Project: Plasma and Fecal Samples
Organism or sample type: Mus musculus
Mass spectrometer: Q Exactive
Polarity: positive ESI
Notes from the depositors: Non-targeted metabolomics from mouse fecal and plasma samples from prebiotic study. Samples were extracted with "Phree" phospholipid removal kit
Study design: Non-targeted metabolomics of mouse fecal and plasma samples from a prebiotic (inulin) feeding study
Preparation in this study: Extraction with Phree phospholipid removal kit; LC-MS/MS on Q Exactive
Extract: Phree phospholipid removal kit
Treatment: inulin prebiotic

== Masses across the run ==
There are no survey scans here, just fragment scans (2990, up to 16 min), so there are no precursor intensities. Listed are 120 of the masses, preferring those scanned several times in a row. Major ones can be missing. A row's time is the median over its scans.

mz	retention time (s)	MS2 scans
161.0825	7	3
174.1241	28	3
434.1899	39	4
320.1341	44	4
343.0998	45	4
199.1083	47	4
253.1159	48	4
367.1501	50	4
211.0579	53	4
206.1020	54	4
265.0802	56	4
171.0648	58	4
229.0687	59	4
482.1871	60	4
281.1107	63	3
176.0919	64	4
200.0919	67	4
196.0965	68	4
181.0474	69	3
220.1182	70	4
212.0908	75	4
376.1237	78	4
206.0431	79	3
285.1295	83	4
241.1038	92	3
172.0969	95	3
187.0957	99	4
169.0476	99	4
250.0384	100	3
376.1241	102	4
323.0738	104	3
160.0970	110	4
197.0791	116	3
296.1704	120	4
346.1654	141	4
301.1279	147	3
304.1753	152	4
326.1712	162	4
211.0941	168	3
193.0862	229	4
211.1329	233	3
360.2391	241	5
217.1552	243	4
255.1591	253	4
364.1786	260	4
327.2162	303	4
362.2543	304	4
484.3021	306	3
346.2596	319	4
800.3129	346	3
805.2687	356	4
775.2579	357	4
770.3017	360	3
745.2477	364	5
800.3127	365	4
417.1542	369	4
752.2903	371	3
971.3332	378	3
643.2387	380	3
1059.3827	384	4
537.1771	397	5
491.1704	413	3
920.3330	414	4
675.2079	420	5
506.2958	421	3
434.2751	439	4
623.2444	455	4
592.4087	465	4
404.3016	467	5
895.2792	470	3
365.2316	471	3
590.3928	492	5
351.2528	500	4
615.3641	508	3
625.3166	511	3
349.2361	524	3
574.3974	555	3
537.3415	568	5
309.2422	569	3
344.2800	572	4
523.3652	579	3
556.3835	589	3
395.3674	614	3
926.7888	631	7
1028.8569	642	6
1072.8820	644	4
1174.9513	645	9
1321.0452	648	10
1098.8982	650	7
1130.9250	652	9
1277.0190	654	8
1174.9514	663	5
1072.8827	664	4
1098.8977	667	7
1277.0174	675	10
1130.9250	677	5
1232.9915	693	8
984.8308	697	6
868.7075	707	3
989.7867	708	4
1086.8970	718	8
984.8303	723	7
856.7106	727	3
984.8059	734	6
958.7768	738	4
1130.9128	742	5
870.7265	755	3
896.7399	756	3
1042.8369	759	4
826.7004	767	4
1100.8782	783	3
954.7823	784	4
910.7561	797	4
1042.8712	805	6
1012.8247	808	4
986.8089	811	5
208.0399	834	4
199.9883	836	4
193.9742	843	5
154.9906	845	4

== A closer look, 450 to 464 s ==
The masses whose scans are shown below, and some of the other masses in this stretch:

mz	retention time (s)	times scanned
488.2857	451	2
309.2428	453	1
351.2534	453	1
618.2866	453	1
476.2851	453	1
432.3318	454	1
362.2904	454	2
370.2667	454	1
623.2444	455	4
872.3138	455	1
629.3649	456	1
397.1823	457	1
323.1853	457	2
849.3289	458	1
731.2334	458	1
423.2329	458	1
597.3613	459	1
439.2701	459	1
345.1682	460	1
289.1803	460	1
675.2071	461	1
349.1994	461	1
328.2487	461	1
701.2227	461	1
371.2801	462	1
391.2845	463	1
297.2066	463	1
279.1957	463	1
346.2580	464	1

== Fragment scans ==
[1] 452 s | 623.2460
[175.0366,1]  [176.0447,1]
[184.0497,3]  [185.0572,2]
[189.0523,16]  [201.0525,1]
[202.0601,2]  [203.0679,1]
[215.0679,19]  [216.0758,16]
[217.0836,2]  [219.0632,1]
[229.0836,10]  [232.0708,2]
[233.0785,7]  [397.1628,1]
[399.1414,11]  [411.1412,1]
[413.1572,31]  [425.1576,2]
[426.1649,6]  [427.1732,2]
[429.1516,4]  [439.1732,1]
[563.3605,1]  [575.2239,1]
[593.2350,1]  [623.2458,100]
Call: Formula candidates: C32H40NaO11+, score 0.31. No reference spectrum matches.

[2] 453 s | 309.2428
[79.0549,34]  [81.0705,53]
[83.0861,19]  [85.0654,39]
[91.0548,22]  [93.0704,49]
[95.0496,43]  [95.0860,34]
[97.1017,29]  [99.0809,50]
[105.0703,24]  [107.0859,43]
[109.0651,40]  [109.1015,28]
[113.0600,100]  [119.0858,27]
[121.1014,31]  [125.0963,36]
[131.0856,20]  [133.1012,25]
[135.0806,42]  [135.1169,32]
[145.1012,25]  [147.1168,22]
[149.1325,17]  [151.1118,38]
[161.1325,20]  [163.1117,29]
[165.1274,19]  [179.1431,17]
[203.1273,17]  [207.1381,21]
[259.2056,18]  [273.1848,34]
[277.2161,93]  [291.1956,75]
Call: Ion formula C19H33O3+; adduct and structure open. Class: Fatty Acyls. A better scan would help confirm this.
Peak assignments:
  277.2161: C18H29O2+ (loss of CH4O)
  259.2056: C18H27O+
  207.1381: C13H19O2+ (loss of C6H14O)
  179.1431: C12H19O+ (loss of C7H14O2)
  165.1274: C11H17O+ (loss of C8H16O2)
  163.1117: C11H15O+ (loss of C8H18O2)
  161.1325: C12H17+ (loss of C7H16O3)
  151.1118: C10H15O+ (loss of C9H18O2)
  149.1325: C11H17+ (loss of C8H16O3)
  147.1168: C11H15+ (loss of C8H18O3)
  145.1012: C11H13+
  135.1169: C10H15+ (loss of C9H18O3)
  135.0806: C9H11O+ (loss of C10H22O2)
  133.1012: C10H13+ (loss of C9H20O3)
  131.0856: C10H11+
  125.0963: C8H13O+ (loss of C11H20O2)
  121.1014: C9H13+ (loss of C10H20O3)
  119.0858: C9H11+ (loss of C10H22O3)
  113.0600: C6H9O2+ (loss of C13H24O)
  109.1015: C8H13+
  109.0651: C7H9O+
  107.0859: C8H11+
  105.0703: C8H9+
  99.0809: C6H11O+
  97.1017: C7H13+
  95.0860: C7H11+
  95.0496: C6H7O+
  93.0704: C7H9+
  91.0548: C7H7+
  85.0654: C5H9O+
  83.0861: C6H11+
  81.0705: C6H9+
  79.0549: C6H7+

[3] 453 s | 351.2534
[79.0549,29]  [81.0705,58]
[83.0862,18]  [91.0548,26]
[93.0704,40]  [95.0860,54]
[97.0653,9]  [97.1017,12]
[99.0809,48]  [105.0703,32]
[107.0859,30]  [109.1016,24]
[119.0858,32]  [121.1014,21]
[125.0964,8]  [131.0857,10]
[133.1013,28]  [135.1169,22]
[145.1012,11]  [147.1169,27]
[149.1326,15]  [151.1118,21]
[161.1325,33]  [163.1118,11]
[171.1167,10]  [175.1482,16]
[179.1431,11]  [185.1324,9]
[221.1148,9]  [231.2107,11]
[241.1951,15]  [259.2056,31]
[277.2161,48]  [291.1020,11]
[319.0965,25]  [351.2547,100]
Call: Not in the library, but it fragments like FA 18:3;O offset by +56.0262 = +C3H4O. So [M+H]+ of C21H34O4. Treat the relationship as a lead only.
Peak assignments:
  351.2547: C21H35O4+ (precursor)
  277.2161: C18H29O2+ (loss of C3H6O2)
  185.1324: C14H17+
  179.1431: C12H19O+ (loss of C9H16O3)
  171.1167: C13H15+
  163.1118: C11H15O+ (loss of C10H20O3)
  161.1325: C12H17+ (loss of C9H18O4)
  151.1118: C10H15O+
  149.1326: C11H17+
  147.1169: C11H15+
  145.1012: C11H13+
  135.1169: C10H15+
  133.1013: C10H13+
  131.0857: C10H11+
  125.0964: C8H13O+
  121.1014: C9H13+
  119.0858: C9H11+
  109.1016: C8H13+
  107.0859: C8H11+
  105.0703: C8H9+
  99.0809: C6H11O+
  97.1017: C7H13+
  97.0653: C6H9O+
  95.0860: C7H11+
  93.0704: C7H9+
  91.0548: C7H7+
  83.0862: C6H11+
  81.0705: C6H9+
  79.0549: C6H7+

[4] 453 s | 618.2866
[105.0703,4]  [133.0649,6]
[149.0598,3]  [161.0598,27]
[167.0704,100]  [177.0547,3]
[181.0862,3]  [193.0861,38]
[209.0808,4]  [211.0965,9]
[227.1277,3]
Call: Formula candidates: C39H40NO6+, score 0.18. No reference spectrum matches.

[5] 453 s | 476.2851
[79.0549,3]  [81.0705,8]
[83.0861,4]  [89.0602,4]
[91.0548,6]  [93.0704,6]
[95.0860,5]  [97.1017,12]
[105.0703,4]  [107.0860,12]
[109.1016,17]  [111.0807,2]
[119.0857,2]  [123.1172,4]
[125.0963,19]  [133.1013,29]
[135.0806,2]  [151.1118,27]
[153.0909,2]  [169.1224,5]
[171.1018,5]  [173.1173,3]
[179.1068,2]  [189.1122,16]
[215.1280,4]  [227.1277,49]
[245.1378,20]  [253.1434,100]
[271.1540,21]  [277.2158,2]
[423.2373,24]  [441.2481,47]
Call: Neutral losses: H2O + NH3 to 441.2481. Formula candidates: C23H42NO9+, score 0.75. The first would be C23H38O9 as [M+NH4]+. Assuming C23H42NO9+: assigned ions: 441.2481 C23H37O8+, 423.2373 C23H35O7+, 271.1540 C14H23O5+, 253.1434 C14H21O4+, 227.1277 C12H19O4+, 215.1280 C11H19O4+, 189.1122 C9H17O4+, 171.1018 C9H15O3+, 169.1224 C10H17O2+, 151.1118 C10H15O+, 133.1013 C10H13+, 125.0963 C8H13O+, 123.1172 C9H15+, 109.1016 C8H13+, 107.0860 C8H11+, 105.0703 C8H9+, 97.1017 C7H13+, 95.0860 C7H11+, 93.0704 C7H9+, 91.0548 C7H7+, 83.0861 C6H11+, 81.0705 C6H9+. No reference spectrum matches.

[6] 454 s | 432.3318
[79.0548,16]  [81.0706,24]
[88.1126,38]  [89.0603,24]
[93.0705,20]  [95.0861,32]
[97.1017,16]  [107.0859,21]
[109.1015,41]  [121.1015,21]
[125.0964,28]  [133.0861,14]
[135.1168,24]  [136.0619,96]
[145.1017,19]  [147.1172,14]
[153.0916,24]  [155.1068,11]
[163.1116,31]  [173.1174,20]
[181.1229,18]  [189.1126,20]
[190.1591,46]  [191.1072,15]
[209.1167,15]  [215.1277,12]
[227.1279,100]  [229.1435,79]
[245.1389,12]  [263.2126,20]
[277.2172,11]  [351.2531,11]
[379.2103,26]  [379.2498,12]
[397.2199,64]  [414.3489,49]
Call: Small ions: 173.1174 C9H17O3+, 155.1068 C9H15O2+, 153.0916 C9H13O2+, 147.1172 C11H15+, 145.1017 C11H13+, 136.0619 C5H6N5+, 135.1168 C10H15+, 133.0861 C6H13O3+, 125.0964 C8H13O+, 121.1015 C9H13+, 109.1015 C8H13+, 107.0859 C8H11+, 97.1017 C7H13+, 95.0861 C7H11+, 93.0705 C7H9+, 89.0603 C4H9O2+, 88.1126 C5H14N+, 81.0706 C6H9+, 79.0548 C6H7+. Formula: undetermined. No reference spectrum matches.

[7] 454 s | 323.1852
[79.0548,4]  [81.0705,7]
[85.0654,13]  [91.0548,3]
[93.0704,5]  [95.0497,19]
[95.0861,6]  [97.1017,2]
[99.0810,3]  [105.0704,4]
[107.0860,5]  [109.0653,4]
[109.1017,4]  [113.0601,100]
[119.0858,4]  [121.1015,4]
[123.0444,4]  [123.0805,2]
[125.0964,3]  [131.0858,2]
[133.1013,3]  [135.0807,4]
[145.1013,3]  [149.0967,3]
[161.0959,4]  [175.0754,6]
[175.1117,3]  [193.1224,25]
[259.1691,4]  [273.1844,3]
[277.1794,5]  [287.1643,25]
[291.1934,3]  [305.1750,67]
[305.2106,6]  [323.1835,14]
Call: Ion formula C18H27O5+; adduct and structure open.
Peak assignments:
  323.1835: C18H27O5+ (precursor)
  305.1750: C18H25O4+ (loss of H2O)
  287.1643: C18H23O3+ (loss of 2 H2O)
  277.1794: C17H25O3+ (loss of CH2O2)
  193.1224: C12H17O2+ (loss of C6H10O3)
  175.0754: C11H11O2+ (loss of C7H16O3)
  135.0807: C9H11O+ (loss of C9H16O4)
  123.0444: C7H7O2+
  113.0601: C6H9O2+
  109.0653: C7H9O+
  107.0860: C8H11+
  105.0704: C8H9+
  95.0861: C7H11+
  95.0497: C6H7O+
  93.0704: C7H9+
  85.0654: C5H9O+
  81.0705: C6H9+

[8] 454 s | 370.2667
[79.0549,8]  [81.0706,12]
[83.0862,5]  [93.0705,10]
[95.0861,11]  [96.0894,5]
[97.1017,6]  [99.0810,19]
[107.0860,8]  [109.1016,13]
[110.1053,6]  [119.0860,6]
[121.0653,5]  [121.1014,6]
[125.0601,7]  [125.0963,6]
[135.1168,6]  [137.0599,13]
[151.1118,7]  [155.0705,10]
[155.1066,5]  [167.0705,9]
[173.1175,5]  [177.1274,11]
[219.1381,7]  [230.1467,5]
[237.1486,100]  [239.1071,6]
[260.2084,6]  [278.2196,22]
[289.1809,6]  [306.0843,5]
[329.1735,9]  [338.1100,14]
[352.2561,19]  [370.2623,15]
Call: Neutral losses: H2O to 352.2561. Small ions: 173.1175 C9H17O3+, 155.0705 C8H11O3+, 151.1118 C10H15O+, 135.1168 C10H15+, 125.0963 C8H13O+, 125.0601 C7H9O2+, 121.1014 C9H13+, 119.0860 C9H11+, 109.1016 C8H13+, 107.0860 C8H11+, 99.0810 C6H11O+, 97.1017 C7H13+, 95.0861 C7H11+, 93.0705 C7H9+, 83.0862 C6H11+, 81.0706 C6H9+, 79.0549 C6H7+. Formula: undetermined. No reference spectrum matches.

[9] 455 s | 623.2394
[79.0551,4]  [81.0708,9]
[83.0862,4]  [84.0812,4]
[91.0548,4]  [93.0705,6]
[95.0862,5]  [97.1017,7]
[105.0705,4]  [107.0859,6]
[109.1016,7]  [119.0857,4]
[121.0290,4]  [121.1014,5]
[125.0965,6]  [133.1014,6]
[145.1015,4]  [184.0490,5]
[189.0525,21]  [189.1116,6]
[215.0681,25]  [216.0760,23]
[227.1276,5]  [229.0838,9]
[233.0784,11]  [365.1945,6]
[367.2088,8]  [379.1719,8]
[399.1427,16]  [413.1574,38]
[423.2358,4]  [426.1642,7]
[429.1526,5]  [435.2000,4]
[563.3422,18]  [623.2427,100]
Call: Small ions: 145.1015 C11H13+, 133.1014 C10H13+, 125.0965 C8H13O+, 121.1014 C9H13+, 119.0857 C9H11+, 109.1016 C8H13+, 107.0859 C8H11+, 105.0705 C8H9+, 97.1017 C7H13+, 95.0862 C7H11+, 93.0705 C7H9+, 91.0548 C7H7+, 84.0812 C5H10N+, 83.0862 C6H11+. Formula: undetermined. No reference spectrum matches.

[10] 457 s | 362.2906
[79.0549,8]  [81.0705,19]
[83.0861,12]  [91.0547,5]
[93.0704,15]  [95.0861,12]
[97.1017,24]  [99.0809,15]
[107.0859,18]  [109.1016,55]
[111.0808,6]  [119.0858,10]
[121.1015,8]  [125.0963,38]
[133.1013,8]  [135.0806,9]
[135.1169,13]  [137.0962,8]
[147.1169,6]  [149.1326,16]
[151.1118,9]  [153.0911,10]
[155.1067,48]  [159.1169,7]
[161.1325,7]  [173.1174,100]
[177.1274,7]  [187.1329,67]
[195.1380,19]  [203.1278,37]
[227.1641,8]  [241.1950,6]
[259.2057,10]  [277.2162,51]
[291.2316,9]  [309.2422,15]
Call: Likely formula C19H36O5 ([M+NH4]+, ion C19H40NO5+). Class: Fatty Acyls.
Peak assignments:
  309.2422: C19H33O3+ (loss of 2 H2O + NH3)
  291.2316: C19H31O2+
  277.2162: C18H29O2+
  259.2057: C18H27O+
  203.1278: C10H19O4+ (loss of C9H21NO)
  195.1380: C12H19O2+
  187.1329: C10H19O3+ (loss of C9H21NO2)
  177.1274: C12H17O+
  173.1174: C9H17O3+ (loss of C10H23NO2)
  161.1325: C12H17+
  159.1169: C12H15+
  155.1067: C9H15O2+
  153.0911: C9H13O2+
  151.1118: C10H15O+
  149.1326: C11H17+
  147.1169: C11H15+
  137.0962: C9H13O+
  135.1169: C10H15+
  135.0806: C9H11O+
  133.1013: C10H13+
  125.0963: C8H13O+
  121.1015: C9H13+
  119.0858: C9H11+
  111.0808: C7H11O+
  109.1016: C8H13+
  107.0859: C8H11+
  99.0809: C6H11O+
  97.1017: C7H13+
  95.0861: C7H11+
  93.0704: C7H9+
  91.0547: C7H7+
  83.0861: C6H11+
  81.0705: C6H9+
  79.0549: C6H7+

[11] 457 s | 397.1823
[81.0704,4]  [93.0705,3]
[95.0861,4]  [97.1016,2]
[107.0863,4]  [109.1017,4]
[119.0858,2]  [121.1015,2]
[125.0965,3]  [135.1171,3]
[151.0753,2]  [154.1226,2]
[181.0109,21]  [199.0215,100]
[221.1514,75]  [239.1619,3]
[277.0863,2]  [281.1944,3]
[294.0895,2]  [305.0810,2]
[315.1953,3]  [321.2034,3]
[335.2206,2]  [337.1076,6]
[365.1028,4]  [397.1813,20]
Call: Neutral losses: C6H8O6 to 221.1514. Formula candidates: C18H30NaO8+, score 0.12. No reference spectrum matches.

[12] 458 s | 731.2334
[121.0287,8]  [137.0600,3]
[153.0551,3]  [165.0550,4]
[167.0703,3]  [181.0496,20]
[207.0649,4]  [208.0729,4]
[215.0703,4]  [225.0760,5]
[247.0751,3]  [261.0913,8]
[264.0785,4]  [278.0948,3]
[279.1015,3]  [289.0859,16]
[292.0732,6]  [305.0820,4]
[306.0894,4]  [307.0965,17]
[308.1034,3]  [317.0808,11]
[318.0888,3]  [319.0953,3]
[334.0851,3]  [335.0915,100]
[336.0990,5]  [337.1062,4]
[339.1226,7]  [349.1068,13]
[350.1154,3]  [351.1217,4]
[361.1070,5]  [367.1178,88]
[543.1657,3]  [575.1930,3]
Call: Formula candidates: C39H39O14+, score 0.76. The first would be C39H38O14 as [M+H]+. Assuming C39H39O14+: fragment formulas: 367.1178 C21H19O6+, 361.1070 C22H17O5+, 349.1068 C21H17O5+, 339.1226 C20H19O5+, 335.0915 C20H15O5+, 317.0808 C20H13O4+, 307.0965 C19H15O4+, 289.0859 C19H13O3+, 261.0913 C18H13O2+, 225.0760 C11H13O5+, 215.0703 C13H11O3+, 207.0649 C11H11O4+, 181.0496 C9H9O4+, 121.0287 C7H5O2+. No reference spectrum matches.

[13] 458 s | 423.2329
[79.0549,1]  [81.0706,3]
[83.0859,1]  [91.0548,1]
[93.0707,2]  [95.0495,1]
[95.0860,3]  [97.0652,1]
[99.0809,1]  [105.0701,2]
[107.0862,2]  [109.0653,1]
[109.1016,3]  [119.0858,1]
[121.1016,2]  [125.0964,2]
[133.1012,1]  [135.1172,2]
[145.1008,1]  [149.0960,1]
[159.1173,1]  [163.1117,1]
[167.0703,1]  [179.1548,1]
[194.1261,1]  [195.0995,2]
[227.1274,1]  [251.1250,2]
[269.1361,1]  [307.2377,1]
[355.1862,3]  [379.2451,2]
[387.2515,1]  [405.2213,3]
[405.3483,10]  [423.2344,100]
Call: Small ions: 159.1173 C12H15+, 135.1172 C10H15+, 133.1012 C10H13+, 125.0964 C8H13O+, 121.1016 C9H13+, 119.0858 C9H11+, 109.1016 C8H13+, 109.0653 C7H9O+, 107.0862 C8H11+, 105.0701 C8H9+, 99.0809 C6H11O+, 97.0652 C6H9O+, 95.0860 C7H11+, 95.0495 C6H7O+, 93.0707 C7H9+, 91.0548 C7H7+, 83.0859 C6H11+, 81.0706 C6H9+, 79.0549 C6H7+. Formula: undetermined. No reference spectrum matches.

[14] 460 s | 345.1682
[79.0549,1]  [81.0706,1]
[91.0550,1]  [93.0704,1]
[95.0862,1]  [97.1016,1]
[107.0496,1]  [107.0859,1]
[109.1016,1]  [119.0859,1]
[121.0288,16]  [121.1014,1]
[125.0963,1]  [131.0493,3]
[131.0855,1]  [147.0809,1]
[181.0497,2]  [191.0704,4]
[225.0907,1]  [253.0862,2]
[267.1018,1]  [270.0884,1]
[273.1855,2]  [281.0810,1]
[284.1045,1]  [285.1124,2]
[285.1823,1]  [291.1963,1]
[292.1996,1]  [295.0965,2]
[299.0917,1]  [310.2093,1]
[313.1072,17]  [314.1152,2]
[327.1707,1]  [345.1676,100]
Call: Likely formula C18H26O5 ([M+Na]+, ion C18H26NaO5+). Another ion of the same compound would help confirm this.
Peak assignments:
  345.1676: C18H26NaO5+ (precursor)
  225.0907: C15H13O2+
  191.0704: C11H11O3+ (loss of C7H15NaO2)
  181.0497: C9H9O4+ (loss of C9H17NaO)
  147.0809: C10H11O+ (loss of C8H15NaO4)
  131.0493: C9H7O+
  125.0963: C8H13O+
  121.0288: C7H5O2+
  119.0859: C9H11+
  109.1016: C8H13+
  107.0859: C8H11+
  97.1016: C7H13+
  95.0862: C7H11+
  93.0704: C7H9+
  81.0706: C6H9+

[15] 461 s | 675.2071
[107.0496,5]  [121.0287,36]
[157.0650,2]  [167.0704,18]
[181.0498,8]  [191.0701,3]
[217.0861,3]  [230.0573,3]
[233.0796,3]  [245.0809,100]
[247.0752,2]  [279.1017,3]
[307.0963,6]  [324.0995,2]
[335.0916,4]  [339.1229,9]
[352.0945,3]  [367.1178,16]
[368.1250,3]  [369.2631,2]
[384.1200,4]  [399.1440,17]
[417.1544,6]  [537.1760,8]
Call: Tentative composition C36H35O13+.
Peak assignments:
  537.1760: C29H29O10+ (loss of C7H6O3)
  417.1544: C22H25O8+
  399.1440: C22H23O7+
  367.1178: C21H19O6+
  339.1229: C20H19O5+
  307.0963: C19H15O4+
  245.0809: C14H13O4+
  181.0498: C9H9O4+
  167.0704: C9H11O3+
  121.0287: C7H5O2+
  107.0496: C7H7O+

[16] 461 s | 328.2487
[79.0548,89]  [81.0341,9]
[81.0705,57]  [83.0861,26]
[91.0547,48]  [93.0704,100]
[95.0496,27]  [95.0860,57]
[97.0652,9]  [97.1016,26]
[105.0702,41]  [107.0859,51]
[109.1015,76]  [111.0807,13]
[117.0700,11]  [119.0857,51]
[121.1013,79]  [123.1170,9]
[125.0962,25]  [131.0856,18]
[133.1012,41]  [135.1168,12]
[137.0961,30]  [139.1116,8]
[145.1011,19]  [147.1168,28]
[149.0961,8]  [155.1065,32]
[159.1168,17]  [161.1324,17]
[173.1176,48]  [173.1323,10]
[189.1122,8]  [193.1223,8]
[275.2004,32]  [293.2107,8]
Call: Ion formula C18H34NO4+; adduct and structure open.
Peak assignments:
  293.2107: C18H29O3+ (loss of H2O + NH3)
  275.2004: C18H27O2+ (loss of 2 H2O + NH3)
  189.1122: C9H17O4+ (loss of C9H17N)
  173.1323: C13H17+
  173.1176: C9H17O3+ (loss of C9H17NO)
  161.1324: C12H17+
  159.1168: C12H15+
  155.1065: C9H15O2+ (loss of C9H19NO2)
  149.0961: C10H13O+
  147.1168: C11H15+
  145.1011: C11H13+
  139.1116: C9H15O+ (loss of C9H19NO3)
  137.0961: C9H13O+ (loss of C9H21NO3)
  135.1168: C10H15+ (loss of C8H19NO4)
  133.1012: C10H13+
  131.0856: C10H11+
  125.0962: C8H13O+
  123.1170: C9H15+
  121.1013: C9H13+
  119.0857: C9H11+
  117.0700: C9H9+
  111.0807: C7H11O+
  109.1015: C8H13+
  107.0859: C8H11+
  105.0702: C8H9+
  97.1016: C7H13+
  97.0652: C6H9O+
  95.0860: C7H11+
  95.0496: C6H7O+
  93.0704: C7H9+
  91.0547: C7H7+
  83.0861: C6H11+
  81.0705: C6H9+
  81.0341: C5H5O+
  79.0548: C6H7+

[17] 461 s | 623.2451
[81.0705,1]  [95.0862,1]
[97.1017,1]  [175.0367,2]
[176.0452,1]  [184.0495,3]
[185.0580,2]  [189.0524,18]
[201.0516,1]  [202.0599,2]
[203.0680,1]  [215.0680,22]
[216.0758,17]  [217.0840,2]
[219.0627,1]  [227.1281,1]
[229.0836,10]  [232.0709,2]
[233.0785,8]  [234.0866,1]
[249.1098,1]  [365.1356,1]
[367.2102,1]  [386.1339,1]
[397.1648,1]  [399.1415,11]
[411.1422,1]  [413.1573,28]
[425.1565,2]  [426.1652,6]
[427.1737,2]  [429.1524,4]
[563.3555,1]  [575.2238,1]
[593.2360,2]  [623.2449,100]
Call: Formula candidates: C32H40NaO11+, score 0.17. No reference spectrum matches.

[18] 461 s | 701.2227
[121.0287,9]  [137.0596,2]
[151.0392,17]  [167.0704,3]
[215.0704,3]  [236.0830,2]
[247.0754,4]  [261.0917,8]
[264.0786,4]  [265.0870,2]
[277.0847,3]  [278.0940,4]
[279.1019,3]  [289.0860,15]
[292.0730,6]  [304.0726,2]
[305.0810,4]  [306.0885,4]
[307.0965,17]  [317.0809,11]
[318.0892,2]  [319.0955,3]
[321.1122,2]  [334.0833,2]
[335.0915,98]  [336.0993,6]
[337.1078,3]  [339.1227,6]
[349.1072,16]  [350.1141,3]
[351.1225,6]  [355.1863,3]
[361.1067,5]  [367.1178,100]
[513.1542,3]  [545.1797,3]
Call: Formula candidates: C38H37O13+, score 0.72. The first would be C38H36O13 as [M+H]+. Assuming C38H37O13+: assigned ions: 367.1178 C21H19O6+, 361.1067 C22H17O5+, 351.1225 C21H19O5+, 349.1072 C21H17O5+, 339.1227 C20H19O5+, 335.0915 C20H15O5+, 317.0809 C20H13O4+, 307.0965 C19H15O4+, 305.0810 C19H13O4+, 289.0860 C19H13O3+, 261.0917 C18H13O2+, 151.0392 C8H7O3+, 121.0287 C7H5O2+. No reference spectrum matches.

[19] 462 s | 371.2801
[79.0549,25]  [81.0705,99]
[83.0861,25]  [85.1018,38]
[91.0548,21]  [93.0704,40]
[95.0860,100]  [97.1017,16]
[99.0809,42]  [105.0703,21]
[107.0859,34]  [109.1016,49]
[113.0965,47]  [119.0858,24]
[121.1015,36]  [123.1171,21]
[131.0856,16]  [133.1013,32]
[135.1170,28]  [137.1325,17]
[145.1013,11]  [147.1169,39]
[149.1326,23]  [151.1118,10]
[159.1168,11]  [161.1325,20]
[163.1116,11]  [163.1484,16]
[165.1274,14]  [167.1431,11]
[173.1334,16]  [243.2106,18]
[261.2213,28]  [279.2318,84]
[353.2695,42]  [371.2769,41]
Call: Likely formula C21H38O5 ([M+H]+, ion C21H39O5+).
Peak assignments:
  371.2769: C21H39O5+ (precursor)
  353.2695: C21H37O4+ (loss of H2O)
  279.2318: C18H31O2+ (loss of C3H8O3)
  261.2213: C18H29O+
  243.2106: C18H27+
  173.1334: C13H17+
  167.1431: C11H19O+
  165.1274: C11H17O+
  163.1484: C12H19+
  163.1116: C11H15O+
  161.1325: C12H17+
  159.1168: C12H15+
  151.1118: C10H15O+
  149.1326: C11H17+
  147.1169: C11H15+
  145.1013: C11H13+
  137.1325: C10H17+
  135.1170: C10H15+
  133.1013: C10H13+
  131.0856: C10H11+
  123.1171: C9H15+
  121.1015: C9H13+
  119.0858: C9H11+
  113.0965: C7H13O+
  109.1016: C8H13+
  107.0859: C8H11+
  105.0703: C8H9+
  99.0809: C6H11O+
  97.1017: C7H13+
  95.0860: C7H11+
  93.0704: C7H9+
  91.0548: C7H7+
  85.1018: C6H13+
  83.0861: C6H11+
  81.0705: C6H9+
  79.0549: C6H7+

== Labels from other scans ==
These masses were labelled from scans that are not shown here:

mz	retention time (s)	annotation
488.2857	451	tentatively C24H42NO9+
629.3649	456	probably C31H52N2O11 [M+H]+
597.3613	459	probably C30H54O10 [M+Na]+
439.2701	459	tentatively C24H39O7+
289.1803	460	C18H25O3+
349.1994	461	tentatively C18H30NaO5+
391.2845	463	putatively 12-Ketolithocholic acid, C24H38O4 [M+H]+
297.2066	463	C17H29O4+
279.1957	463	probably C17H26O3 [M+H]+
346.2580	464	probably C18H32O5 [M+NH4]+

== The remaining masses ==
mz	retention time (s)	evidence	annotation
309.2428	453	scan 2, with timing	probably [M+H-2H2O]+ of the molecule that gives 362.2904 (C19H36O5)
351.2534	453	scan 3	probably C21H34O4 [M+H]+
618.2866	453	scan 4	unassigned
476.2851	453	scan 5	unassigned
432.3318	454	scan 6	unassigned
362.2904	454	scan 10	probably C19H36O5 [M+NH4]+
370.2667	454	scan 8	unassigned
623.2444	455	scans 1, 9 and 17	unassigned
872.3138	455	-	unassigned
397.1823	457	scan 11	unassigned
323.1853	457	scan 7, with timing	probably [M+H]+ of the molecule that gives 345.1682 (C18H26O5)
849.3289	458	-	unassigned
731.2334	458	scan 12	unassigned
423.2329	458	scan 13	unassigned
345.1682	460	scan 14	probably C18H26O5 [M+Na]+
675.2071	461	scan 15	tentatively C36H35O13+
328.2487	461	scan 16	C18H34NO4+
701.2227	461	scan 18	unassigned
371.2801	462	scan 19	probably C21H38O5 [M+H]+

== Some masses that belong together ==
- At 454 s, 2 masses probably come from one molecule, C19H36O5: 362.2904 [M+NH4]+ and 309.2428 [M+H-2H2O]+.
- At 460 s, 2 masses probably come from one molecule, C18H26O5: 345.1682 [M+Na]+ and 323.1853 [M+H]+.